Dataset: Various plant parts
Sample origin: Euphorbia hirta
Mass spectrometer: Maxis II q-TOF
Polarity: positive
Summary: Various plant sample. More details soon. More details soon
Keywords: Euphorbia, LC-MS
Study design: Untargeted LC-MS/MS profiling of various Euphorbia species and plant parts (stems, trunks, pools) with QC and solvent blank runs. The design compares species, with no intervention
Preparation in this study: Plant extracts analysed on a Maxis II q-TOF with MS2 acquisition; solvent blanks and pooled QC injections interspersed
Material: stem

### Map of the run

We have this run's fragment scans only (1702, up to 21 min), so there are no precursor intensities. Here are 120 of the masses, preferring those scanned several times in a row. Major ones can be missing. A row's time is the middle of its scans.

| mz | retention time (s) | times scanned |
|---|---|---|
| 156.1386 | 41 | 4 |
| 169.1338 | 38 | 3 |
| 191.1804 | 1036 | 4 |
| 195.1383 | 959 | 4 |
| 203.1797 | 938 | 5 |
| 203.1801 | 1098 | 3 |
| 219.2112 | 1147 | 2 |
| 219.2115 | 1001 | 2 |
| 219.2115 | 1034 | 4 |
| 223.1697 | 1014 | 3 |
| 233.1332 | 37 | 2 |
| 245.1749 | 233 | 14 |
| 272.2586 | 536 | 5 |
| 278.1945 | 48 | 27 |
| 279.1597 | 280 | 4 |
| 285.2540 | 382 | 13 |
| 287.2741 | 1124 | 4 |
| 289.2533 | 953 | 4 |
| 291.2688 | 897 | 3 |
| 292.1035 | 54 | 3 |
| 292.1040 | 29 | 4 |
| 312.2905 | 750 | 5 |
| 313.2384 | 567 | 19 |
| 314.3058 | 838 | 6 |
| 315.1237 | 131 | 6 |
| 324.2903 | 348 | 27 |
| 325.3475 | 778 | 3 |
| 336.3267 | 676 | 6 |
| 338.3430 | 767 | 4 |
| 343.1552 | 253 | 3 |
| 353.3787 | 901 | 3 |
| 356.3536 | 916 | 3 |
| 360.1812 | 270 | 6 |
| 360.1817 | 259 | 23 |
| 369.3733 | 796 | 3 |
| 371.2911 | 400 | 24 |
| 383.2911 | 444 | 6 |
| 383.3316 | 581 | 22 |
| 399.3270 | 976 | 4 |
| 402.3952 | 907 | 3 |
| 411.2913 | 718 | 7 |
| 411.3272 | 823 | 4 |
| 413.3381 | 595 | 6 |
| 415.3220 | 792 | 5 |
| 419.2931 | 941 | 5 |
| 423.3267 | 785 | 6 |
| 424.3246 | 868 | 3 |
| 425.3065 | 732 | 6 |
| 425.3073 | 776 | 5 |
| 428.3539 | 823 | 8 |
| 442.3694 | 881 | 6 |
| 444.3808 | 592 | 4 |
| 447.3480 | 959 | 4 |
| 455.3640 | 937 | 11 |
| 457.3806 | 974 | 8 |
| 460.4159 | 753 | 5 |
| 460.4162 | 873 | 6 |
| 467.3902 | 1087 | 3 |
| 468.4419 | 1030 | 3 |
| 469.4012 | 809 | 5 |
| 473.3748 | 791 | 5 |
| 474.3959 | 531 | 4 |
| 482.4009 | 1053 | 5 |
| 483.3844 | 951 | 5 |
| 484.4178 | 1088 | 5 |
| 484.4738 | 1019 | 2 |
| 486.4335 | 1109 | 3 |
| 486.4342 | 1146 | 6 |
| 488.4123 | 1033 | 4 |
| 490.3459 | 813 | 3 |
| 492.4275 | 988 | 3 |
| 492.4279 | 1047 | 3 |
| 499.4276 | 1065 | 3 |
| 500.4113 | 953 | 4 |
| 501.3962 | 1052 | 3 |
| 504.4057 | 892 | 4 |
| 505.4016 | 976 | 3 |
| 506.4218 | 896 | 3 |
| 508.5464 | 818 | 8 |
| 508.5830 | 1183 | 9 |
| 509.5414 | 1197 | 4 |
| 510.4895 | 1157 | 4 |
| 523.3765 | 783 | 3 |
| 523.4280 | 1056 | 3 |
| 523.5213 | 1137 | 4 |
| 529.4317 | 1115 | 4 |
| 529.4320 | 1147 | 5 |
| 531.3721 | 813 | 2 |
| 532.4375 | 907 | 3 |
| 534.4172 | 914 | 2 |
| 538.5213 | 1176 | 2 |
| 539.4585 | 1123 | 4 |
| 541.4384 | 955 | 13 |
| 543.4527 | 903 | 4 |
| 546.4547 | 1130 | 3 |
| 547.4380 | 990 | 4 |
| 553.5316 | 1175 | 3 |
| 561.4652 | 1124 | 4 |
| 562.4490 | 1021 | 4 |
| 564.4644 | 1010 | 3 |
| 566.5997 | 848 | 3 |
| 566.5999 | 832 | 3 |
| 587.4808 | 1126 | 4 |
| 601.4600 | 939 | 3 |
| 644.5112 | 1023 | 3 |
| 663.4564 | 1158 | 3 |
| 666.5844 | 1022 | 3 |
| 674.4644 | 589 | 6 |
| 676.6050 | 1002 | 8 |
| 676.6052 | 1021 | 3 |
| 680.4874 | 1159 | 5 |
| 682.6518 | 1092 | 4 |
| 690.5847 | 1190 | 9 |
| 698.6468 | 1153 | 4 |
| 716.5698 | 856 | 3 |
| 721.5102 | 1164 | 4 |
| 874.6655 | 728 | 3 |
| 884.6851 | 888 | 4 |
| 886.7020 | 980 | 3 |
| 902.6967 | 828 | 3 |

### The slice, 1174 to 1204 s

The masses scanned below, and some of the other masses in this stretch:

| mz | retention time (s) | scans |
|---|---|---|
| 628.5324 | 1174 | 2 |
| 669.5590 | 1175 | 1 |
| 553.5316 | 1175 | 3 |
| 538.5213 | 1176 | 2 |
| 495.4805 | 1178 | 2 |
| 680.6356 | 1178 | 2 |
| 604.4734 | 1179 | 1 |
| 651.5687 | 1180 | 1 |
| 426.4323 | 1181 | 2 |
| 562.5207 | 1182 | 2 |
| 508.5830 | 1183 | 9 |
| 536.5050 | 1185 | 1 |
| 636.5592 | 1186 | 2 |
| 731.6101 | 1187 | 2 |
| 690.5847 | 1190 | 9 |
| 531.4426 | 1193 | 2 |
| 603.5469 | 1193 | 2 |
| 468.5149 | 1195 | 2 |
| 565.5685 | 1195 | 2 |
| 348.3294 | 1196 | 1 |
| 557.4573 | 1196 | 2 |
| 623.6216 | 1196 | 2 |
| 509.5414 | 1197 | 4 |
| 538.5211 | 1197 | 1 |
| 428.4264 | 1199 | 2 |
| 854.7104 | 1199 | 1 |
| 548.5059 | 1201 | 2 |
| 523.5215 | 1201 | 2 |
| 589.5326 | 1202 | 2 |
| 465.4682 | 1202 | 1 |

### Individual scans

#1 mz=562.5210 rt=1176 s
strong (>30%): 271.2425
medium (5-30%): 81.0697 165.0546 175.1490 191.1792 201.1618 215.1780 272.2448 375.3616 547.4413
C36H68NO3+; most likely C36H64O3 as [M+NH4]+. No structure assigned.
Fragment ions: 81.0697: C6H9+ | 165.0546: C9H9O3+ | 191.1792: C14H23+ | 201.1618: C15H21+ | 215.1780: C16H23+ | 271.2425: C20H31+ | 375.3616: C26H47O+

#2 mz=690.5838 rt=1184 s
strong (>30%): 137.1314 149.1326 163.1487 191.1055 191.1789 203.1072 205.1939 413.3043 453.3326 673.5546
C46H76NO3+; most likely C46H72O3 as [M+NH4]+. No structure assigned.
Fragment ions: 137.1314: C10H17+ | 163.1487: C12H19+ | 191.1055: C12H15O2+ | 191.1789: C14H23+ | 203.1072: C13H15O2+ | 205.1939: C15H25+ | 413.3043: C27H41O3+ | 453.3326: C30H45O3+ | 673.5546: C46H73O3+ (NH3 lost)
Structure candidates for C46H72O3 [M+NH4]+, most likely first: CCCCCC=CCC=CCCCCCCCC(=O)Oc1cc2c(c(C)c1C)OC(C)(CCC=C(C)CCC=C(C)CCC=C(C)C)CC2 (in silico) (0.11) | CCCCCC=CCC=CCCCCCCCC(=O)Oc1cc(C)c2c(c1C)CCC(C)(CCC=C(C)CCC=C(C)CCC=C(C)C)O2 (in silico) (0.04) | none of these (0.85)

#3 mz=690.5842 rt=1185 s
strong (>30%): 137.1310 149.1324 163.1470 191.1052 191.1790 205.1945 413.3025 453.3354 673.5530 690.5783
C46H76NO3+; most likely C46H72O3 as [M+NH4]+. No structure assigned. Class: Prenol lipids.
Fragment ions: 137.1310: C10H17+ | 163.1470: C12H19+ | 191.1052: C12H15O2+ | 191.1790: C14H23+ | 205.1945: C15H25+ | 413.3025: C27H41O3+ | 453.3354: C30H45O3+ | 673.5530: C46H73O3+ (NH3 lost) | 690.5783: C46H76NO3+ (precursor)
Structure candidates for C46H72O3 [M+NH4]+, most likely first: CCCCCC=CCC=CCCCCCCCC(=O)Oc1cc2c(c(C)c1C)OC(C)(CCC=C(C)CCC=C(C)CCC=C(C)C)CC2 (in silico) (0.11) | CCCCCC=CCC=CCCCCCCCC(=O)Oc1cc(C)c2c(c1C)CCC(C)(CCC=C(C)CCC=C(C)CCC=C(C)C)O2 (in silico) (0.04) | none of these (0.85)

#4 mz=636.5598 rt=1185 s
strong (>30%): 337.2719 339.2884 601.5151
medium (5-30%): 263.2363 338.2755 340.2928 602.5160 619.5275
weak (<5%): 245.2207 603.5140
Lipid: DG 18:1_18:2 (C39H70O5, [M+NH4]+).
Fragment ions: 263.2363: C18H31O+ | 337.2719: C21H37O3+ | 339.2884: C21H39O3+ | 601.5151: C39H69O4+ (H2O + NH3 lost) | 619.5275: C39H71O5+ (NH3 lost)

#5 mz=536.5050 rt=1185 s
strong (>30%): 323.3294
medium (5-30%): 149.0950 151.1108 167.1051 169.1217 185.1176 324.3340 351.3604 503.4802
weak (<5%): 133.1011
Candidate ion formulas, none certain: C34H66NO3+, score 0.87. Under C34H66NO3+: assigned product ions: 351.3604 C24H47O+, 323.3294 C22H43O+, 185.1176 C10H17O3+, 169.1217 C10H17O2+, 167.1051 C10H15O2+, 151.1108 C10H15O+, 149.0950 C10H13O+, 133.1011 C10H13+.

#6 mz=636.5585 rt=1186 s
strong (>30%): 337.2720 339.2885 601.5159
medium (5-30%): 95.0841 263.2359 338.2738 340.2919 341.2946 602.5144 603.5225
Ion formula C39H74NO5+; adduct and structure open. Class: Glycerolipids.
Fragment ions: 95.0841: C7H11+ | 263.2359: C18H31O+ | 337.2720: C21H37O3+ | 339.2885: C21H39O3+ | 601.5159: C39H69O4+ (H2O + NH3 lost) | 602.5144: C38H68NO4+

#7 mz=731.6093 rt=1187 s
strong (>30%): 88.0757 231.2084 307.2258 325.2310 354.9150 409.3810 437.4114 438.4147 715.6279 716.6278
Best ion formula, uncertain: C48H79N2O3+. This ion alone may not settle the call.
Fragment ions: 88.0757: C4H10NO+ | 231.2084: C17H27+ | 307.2258: C19H31O3+ | 409.3810: C30H49+

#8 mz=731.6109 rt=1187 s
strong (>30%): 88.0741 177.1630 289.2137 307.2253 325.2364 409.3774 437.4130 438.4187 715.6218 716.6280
Best ion formula, uncertain: C48H79N2O3+. This ion alone may not settle the call. Some main peaks are unassigned, so the spectrum may be mixed.

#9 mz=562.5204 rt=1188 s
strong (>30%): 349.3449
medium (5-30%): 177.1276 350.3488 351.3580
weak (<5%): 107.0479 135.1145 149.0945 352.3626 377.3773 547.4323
Best ion formula, uncertain: C36H68NO3+.
Fragment ions: 177.1276: C12H17O+ | 349.3449: C24H45O+ | 377.3773: C26H49O+

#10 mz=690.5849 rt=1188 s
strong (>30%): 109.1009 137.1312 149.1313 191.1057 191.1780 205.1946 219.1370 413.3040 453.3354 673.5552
C46H76NO3+; most likely C46H72O3 as [M+NH4]+. No structure assigned. Class: Prenol lipids.
Fragment ions: 109.1009: C8H13+ | 137.1312: C10H17+ | 191.1057: C12H15O2+ | 191.1780: C14H23+ | 205.1946: C15H25+ | 219.1370: C14H19O2+ | 413.3040: C27H41O3+ | 453.3354: C30H45O3+ | 673.5552: C46H73O3+ (NH3 lost)
Structure candidates for C46H72O3 [M+NH4]+, most likely first: CCCCCC=CCC=CCCCCCCCC(=O)Oc1cc2c(c(C)c1C)OC(C)(CCC=C(C)CCC=C(C)CCC=C(C)C)CC2 (in silico) (0.11) | CCCCCC=CCC=CCCCCCCCC(=O)Oc1cc(C)c2c(c1C)CCC(C)(CCC=C(C)CCC=C(C)CCC=C(C)C)O2 (in silico) (0.04) | none of these (0.85)

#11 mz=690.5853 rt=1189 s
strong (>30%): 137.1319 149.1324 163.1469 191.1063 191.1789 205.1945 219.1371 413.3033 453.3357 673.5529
C46H76NO3+; most likely C46H72O3 as [M+NH4]+. No structure assigned. Class: Prenol lipids.
Fragment ions: 137.1319: C10H17+ | 163.1469: C12H19+ | 191.1063: C12H15O2+ | 191.1789: C14H23+ | 205.1945: C15H25+ | 219.1371: C14H19O2+ | 413.3033: C27H41O3+ | 453.3357: C30H45O3+ | 673.5529: C46H73O3+ (NH3 lost)
Structure candidates for C46H72O3 [M+NH4]+, most likely first: CCCCCC=CCC=CCCCCCCCC(=O)Oc1cc2c(c(C)c1C)OC(C)(CCC=C(C)CCC=C(C)CCC=C(C)C)CC2 (in silico) (0.11) | CCCCCC=CCC=CCCCCCCCC(=O)Oc1cc(C)c2c(c1C)CCC(C)(CCC=C(C)CCC=C(C)CCC=C(C)C)O2 (in silico) (0.04) | none of these (0.85)

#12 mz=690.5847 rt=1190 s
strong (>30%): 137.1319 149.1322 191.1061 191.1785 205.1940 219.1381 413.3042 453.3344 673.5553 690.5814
C46H76NO3+; most likely C46H72O3 as [M+NH4]+. No structure assigned. Class: Prenol lipids.
Fragment ions: 137.1319: C10H17+ | 191.1061: C12H15O2+ | 191.1785: C14H23+ | 205.1940: C15H25+ | 219.1381: C14H19O2+ | 413.3042: C27H41O3+ | 453.3344: C30H45O3+ | 673.5553: C46H73O3+ (NH3 lost) | 690.5814: C46H76NO3+ (precursor)
Structure candidates for C46H72O3 [M+NH4]+, most likely first: CCCCCC=CCC=CCCCCCCCC(=O)Oc1cc2c(c(C)c1C)OC(C)(CCC=C(C)CCC=C(C)CCC=C(C)C)CC2 (in silico) (0.11) | CCCCCC=CCC=CCCCCCCCC(=O)Oc1cc(C)c2c(c1C)CCC(C)(CCC=C(C)CCC=C(C)CCC=C(C)C)O2 (in silico) (0.04) | none of these (0.85)

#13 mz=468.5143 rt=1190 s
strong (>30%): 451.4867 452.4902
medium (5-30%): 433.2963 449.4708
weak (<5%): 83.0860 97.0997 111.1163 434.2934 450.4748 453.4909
C31H66NO+; most likely C31H62O as [M+NH4]+. No structure assigned.
Fragment ions: 451.4867: C31H63O+ (NH3 lost)

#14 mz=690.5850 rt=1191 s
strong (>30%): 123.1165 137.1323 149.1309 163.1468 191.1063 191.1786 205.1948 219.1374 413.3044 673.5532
C46H76NO3+; most likely C46H72O3 as [M+NH4]+. No structure assigned. Class: Prenol lipids.
Fragment ions: 123.1165: C9H15+ | 137.1323: C10H17+ | 163.1468: C12H19+ | 191.1063: C12H15O2+ | 191.1786: C14H23+ | 205.1948: C15H25+ | 219.1374: C14H19O2+ | 413.3044: C27H41O3+ | 673.5532: C46H73O3+ (NH3 lost)
Structure candidates for C46H72O3 [M+NH4]+, most likely first: CCCCCC=CCC=CCCCCCCCC(=O)Oc1cc2c(c(C)c1C)OC(C)(CCC=C(C)CCC=C(C)CCC=C(C)C)CC2 (in silico) (0.11) | CCCCCC=CCC=CCCCCCCCC(=O)Oc1cc(C)c2c(c1C)CCC(C)(CCC=C(C)CCC=C(C)CCC=C(C)C)O2 (in silico) (0.04) | none of these (0.85)

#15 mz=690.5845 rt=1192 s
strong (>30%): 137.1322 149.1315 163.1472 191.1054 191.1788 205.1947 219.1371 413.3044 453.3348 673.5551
C46H76NO3+; most likely C46H72O3 as [M+NH4]+. No structure assigned. Class: Prenol lipids.
Fragment ions: 137.1322: C10H17+ | 163.1472: C12H19+ | 191.1054: C12H15O2+ | 191.1788: C14H23+ | 205.1947: C15H25+ | 219.1371: C14H19O2+ | 413.3044: C27H41O3+ | 453.3348: C30H45O3+ | 673.5551: C46H73O3+ (NH3 lost)
Structure candidates for C46H72O3 [M+NH4]+, most likely first: CCCCCC=CCC=CCCCCCCCC(=O)Oc1cc2c(c(C)c1C)OC(C)(CCC=C(C)CCC=C(C)CCC=C(C)C)CC2 (in silico) (0.11) | CCCCCC=CCC=CCCCCCCCC(=O)Oc1cc(C)c2c(c1C)CCC(C)(CCC=C(C)CCC=C(C)CCC=C(C)C)O2 (in silico) (0.04) | none of these (0.85)

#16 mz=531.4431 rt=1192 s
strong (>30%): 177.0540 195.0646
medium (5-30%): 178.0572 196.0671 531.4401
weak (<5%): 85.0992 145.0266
Ion formula C34H59O4+; adduct and structure open. Class: Cinnamic acids and derivatives.
Fragment ions: 177.0540: C10H9O3+ | 195.0646: C10H11O4+ | 531.4401: C34H59O4+ (precursor)

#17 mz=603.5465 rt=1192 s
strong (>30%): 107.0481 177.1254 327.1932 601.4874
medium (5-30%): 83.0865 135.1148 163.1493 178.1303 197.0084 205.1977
Best ion formula, uncertain: C38H71N2O3+. This ion alone may not settle the call. Some main peaks are unassigned, so the spectrum may be mixed.

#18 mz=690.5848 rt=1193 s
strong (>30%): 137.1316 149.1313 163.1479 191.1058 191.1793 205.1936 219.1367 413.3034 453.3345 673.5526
C46H76NO3+; most likely C46H72O3 as [M+NH4]+. No structure assigned. Class: Prenol lipids.
Fragment ions: 137.1316: C10H17+ | 163.1479: C12H19+ | 191.1058: C12H15O2+ | 191.1793: C14H23+ | 205.1936: C15H25+ | 219.1367: C14H19O2+ | 413.3034: C27H41O3+ | 453.3345: C30H45O3+ | 673.5526: C46H73O3+ (NH3 lost)
Structure candidates for C46H72O3 [M+NH4]+, most likely first: CCCCCC=CCC=CCCCCCCCC(=O)Oc1cc2c(c(C)c1C)OC(C)(CCC=C(C)CCC=C(C)CCC=C(C)C)CC2 (in silico) (0.11) | CCCCCC=CCC=CCCCCCCCC(=O)Oc1cc(C)c2c(c1C)CCC(C)(CCC=C(C)CCC=C(C)CCC=C(C)C)O2 (in silico) (0.04) | none of these (0.85)

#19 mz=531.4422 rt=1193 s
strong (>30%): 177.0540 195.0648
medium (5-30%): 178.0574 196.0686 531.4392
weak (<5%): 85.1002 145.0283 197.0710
Ion formula C34H59O4+; adduct and structure open.
Fragment ions: 177.0540: C10H9O3+ | 195.0648: C10H11O4+ | 531.4392: C34H59O4+ (precursor)

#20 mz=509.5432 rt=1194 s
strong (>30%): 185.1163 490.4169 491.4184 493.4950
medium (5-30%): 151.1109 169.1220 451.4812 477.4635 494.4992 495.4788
Best ion formula, uncertain: C33H69N2O+. This ion alone may not settle the call.

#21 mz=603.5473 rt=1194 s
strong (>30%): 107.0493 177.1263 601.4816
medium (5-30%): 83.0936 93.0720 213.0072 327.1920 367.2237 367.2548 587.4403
Fragments with one fitting formula: 107.0493 C7H7O+.

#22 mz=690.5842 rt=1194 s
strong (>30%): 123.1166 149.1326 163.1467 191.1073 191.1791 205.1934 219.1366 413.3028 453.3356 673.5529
C46H76NO3+; most likely C46H72O3 as [M+NH4]+. No structure assigned. Class: Prenol lipids.
Fragment ions: 123.1166: C9H15+ | 163.1467: C12H19+ | 191.1073: C12H15O2+ | 191.1791: C14H23+ | 205.1934: C15H25+ | 219.1366: C14H19O2+ | 413.3028: C27H41O3+ | 453.3356: C30H45O3+ | 673.5529: C46H73O3+ (NH3 lost)
Structure candidates for C46H72O3 [M+NH4]+, most likely first: CCCCCC=CCC=CCCCCCCCC(=O)Oc1cc2c(c(C)c1C)OC(C)(CCC=C(C)CCC=C(C)CCC=C(C)C)CC2 (in silico) (0.11) | CCCCCC=CCC=CCCCCCCCC(=O)Oc1cc(C)c2c(c1C)CCC(C)(CCC=C(C)CCC=C(C)CCC=C(C)C)O2 (in silico) (0.04) | none of these (0.85)

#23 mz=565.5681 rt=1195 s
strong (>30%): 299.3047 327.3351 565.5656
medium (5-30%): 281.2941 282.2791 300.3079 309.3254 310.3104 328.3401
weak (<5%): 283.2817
Likely N-[2-(hexadecanoylamino)ethyl]octadecanamide, CCCCCCCCCCCCCCCCCC(=O)NCCNC(=O)CCCCCCCCCCCCCCC or a close isomer (C36H72N2O2, [M+H]+).
Fragment ions: 281.2941: C18H37N2+ | 282.2791: C18H36NO+ | 299.3047: C18H39N2O+ | 309.3254: C20H41N2+ | 310.3104: C20H40NO+ | 327.3351: C20H43N2O+ | 565.5656: C36H73N2O2+ (precursor)

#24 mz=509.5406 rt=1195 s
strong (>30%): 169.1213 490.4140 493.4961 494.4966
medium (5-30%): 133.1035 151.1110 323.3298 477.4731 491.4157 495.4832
Best ion formula, uncertain: C33H69N2O+. This ion alone may not settle the call. Some main peaks are unassigned, so the spectrum may be mixed.

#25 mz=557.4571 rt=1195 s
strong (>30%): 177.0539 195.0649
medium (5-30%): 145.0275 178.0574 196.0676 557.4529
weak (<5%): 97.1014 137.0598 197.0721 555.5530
Best ion formula, uncertain: C36H61O4+. Class: Cinnamic acids and derivatives.
Fragment ions: 137.0598: C8H9O2+ | 145.0275: C9H5O2+ | 177.0539: C10H9O3+ | 195.0649: C10H11O4+ | 557.4529: C36H61O4+ (precursor)

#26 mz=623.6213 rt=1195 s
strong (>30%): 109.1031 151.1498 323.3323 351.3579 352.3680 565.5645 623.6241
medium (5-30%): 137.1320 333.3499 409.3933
Fragments with one fitting formula: 137.1320 C10H17+.

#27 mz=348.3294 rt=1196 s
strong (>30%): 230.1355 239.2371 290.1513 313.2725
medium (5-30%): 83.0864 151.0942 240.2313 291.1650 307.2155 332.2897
Fragments with one fitting formula: 83.0864 C6H11+.

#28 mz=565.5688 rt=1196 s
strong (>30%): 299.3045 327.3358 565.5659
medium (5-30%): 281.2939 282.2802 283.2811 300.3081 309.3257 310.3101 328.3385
Likely N-[2-(hexadecanoylamino)ethyl]octadecanamide, CCCCCCCCCCCCCCCCCC(=O)NCCNC(=O)CCCCCCCCCCCCCCC or a close isomer (C36H72N2O2, [M+H]+).
Fragment ions: 281.2939: C18H37N2+ | 282.2802: C18H36NO+ | 299.3045: C18H39N2O+ | 309.3257: C20H41N2+ | 310.3101: C20H40NO+ | 327.3358: C20H43N2O+ | 565.5659: C36H73N2O2+ (precursor)

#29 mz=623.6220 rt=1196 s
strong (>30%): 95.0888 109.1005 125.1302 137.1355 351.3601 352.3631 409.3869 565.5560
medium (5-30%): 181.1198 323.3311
Fragments with one fitting formula: 109.1005 C8H13+.

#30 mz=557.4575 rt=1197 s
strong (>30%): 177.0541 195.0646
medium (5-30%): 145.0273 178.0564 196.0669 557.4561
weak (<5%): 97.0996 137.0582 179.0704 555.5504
Best ion formula, uncertain: C36H61O4+. Class: Cinnamic acids and derivatives.
Fragment ions: 137.0582: C8H9O2+ | 145.0273: C9H5O2+ | 177.0541: C10H9O3+ | 195.0646: C10H11O4+ | 557.4561: C36H61O4+ (precursor)

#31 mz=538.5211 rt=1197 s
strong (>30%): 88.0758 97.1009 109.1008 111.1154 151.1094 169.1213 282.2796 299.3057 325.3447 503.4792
Best ion formula, uncertain: C34H68NO3+.
Fragment ions: 88.0758: C4H10NO+ | 97.1009: C7H13+ | 109.1008: C8H13+ | 111.1154: C8H15+ | 169.1213: C10H17O2+ | 282.2796: C18H36NO+ | 325.3447: C22H45O+ | 503.4792: C34H63O2+ (H2O + NH3 lost)

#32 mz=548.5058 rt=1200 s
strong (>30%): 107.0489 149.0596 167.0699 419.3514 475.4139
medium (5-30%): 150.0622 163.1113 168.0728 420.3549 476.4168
Likely Irganox 1076, CCCCCCCCCCCCCCCCCCOC(=O)CCc1cc(C(C)(C)C)c(O)c(C(C)(C)C)c1 or a close isomer (C35H62O3, [M+NH4]+). Class: Fatty Acyls.
Fragment ions: 107.0489: C7H7O+ | 149.0596: C9H9O2+ | 163.1113: C11H15O+ | 167.0699: C9H11O3+ | 419.3514: C27H47O3+ | 475.4139: C31H55O3+ (C4H11N lost)

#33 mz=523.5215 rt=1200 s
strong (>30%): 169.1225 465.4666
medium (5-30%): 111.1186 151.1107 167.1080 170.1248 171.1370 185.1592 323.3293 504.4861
Fragments with one fitting formula: 169.1225 C10H17O2+. Candidate ion formulas, none certain: C33H67N2O2+, score 0.36.

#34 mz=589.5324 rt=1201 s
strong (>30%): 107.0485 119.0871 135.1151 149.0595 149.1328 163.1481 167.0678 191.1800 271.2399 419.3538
Fragments with one fitting formula: 163.1481 C12H19+.

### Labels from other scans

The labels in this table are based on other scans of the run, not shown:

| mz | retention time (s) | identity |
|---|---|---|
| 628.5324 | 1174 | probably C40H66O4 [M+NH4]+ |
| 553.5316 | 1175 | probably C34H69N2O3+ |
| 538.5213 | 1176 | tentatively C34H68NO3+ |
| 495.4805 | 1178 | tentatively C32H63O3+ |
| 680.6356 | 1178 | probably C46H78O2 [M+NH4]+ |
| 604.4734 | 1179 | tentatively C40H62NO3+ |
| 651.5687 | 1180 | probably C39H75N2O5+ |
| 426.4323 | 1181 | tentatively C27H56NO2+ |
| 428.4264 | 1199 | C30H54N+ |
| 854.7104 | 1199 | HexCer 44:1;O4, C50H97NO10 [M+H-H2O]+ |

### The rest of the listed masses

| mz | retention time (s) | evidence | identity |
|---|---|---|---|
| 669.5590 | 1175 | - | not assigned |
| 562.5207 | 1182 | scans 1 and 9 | probably C36H64O3 [M+NH4]+ |
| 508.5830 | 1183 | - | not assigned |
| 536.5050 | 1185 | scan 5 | not assigned |
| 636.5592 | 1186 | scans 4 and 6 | DG 18:1_18:2, C39H70O5 [M+NH4]+ |
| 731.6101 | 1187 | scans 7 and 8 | tentatively C48H79N2O3+ |
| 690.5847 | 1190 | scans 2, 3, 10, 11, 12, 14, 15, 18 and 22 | probably C46H72O3 [M+NH4]+ |
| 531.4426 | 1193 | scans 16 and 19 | C34H59O4+ |
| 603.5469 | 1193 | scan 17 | tentatively C38H71N2O3+ (the spectrum may be mixed) |
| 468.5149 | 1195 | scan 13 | probably C31H62O [M+NH4]+ |
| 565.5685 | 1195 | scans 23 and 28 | likely N-[2-(hexadecanoylamino)ethyl]octadecanamide or an isomer, C36H72N2O2 [M+H]+, usually a lab contaminant |
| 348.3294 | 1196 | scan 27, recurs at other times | not assigned (perhaps background, or a peak's tail) |
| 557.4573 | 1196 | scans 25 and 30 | tentatively C36H61O4+ |
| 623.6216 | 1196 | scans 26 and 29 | not assigned |
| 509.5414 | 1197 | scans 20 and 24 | tentatively C33H69N2O+ |
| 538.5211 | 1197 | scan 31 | tentatively C34H68NO3+ |
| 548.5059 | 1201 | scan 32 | likely Irganox 1076 or an isomer, C35H62O3 [M+NH4]+, usually a lab contaminant |
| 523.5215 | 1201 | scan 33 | not assigned |
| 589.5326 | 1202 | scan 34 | not assigned |
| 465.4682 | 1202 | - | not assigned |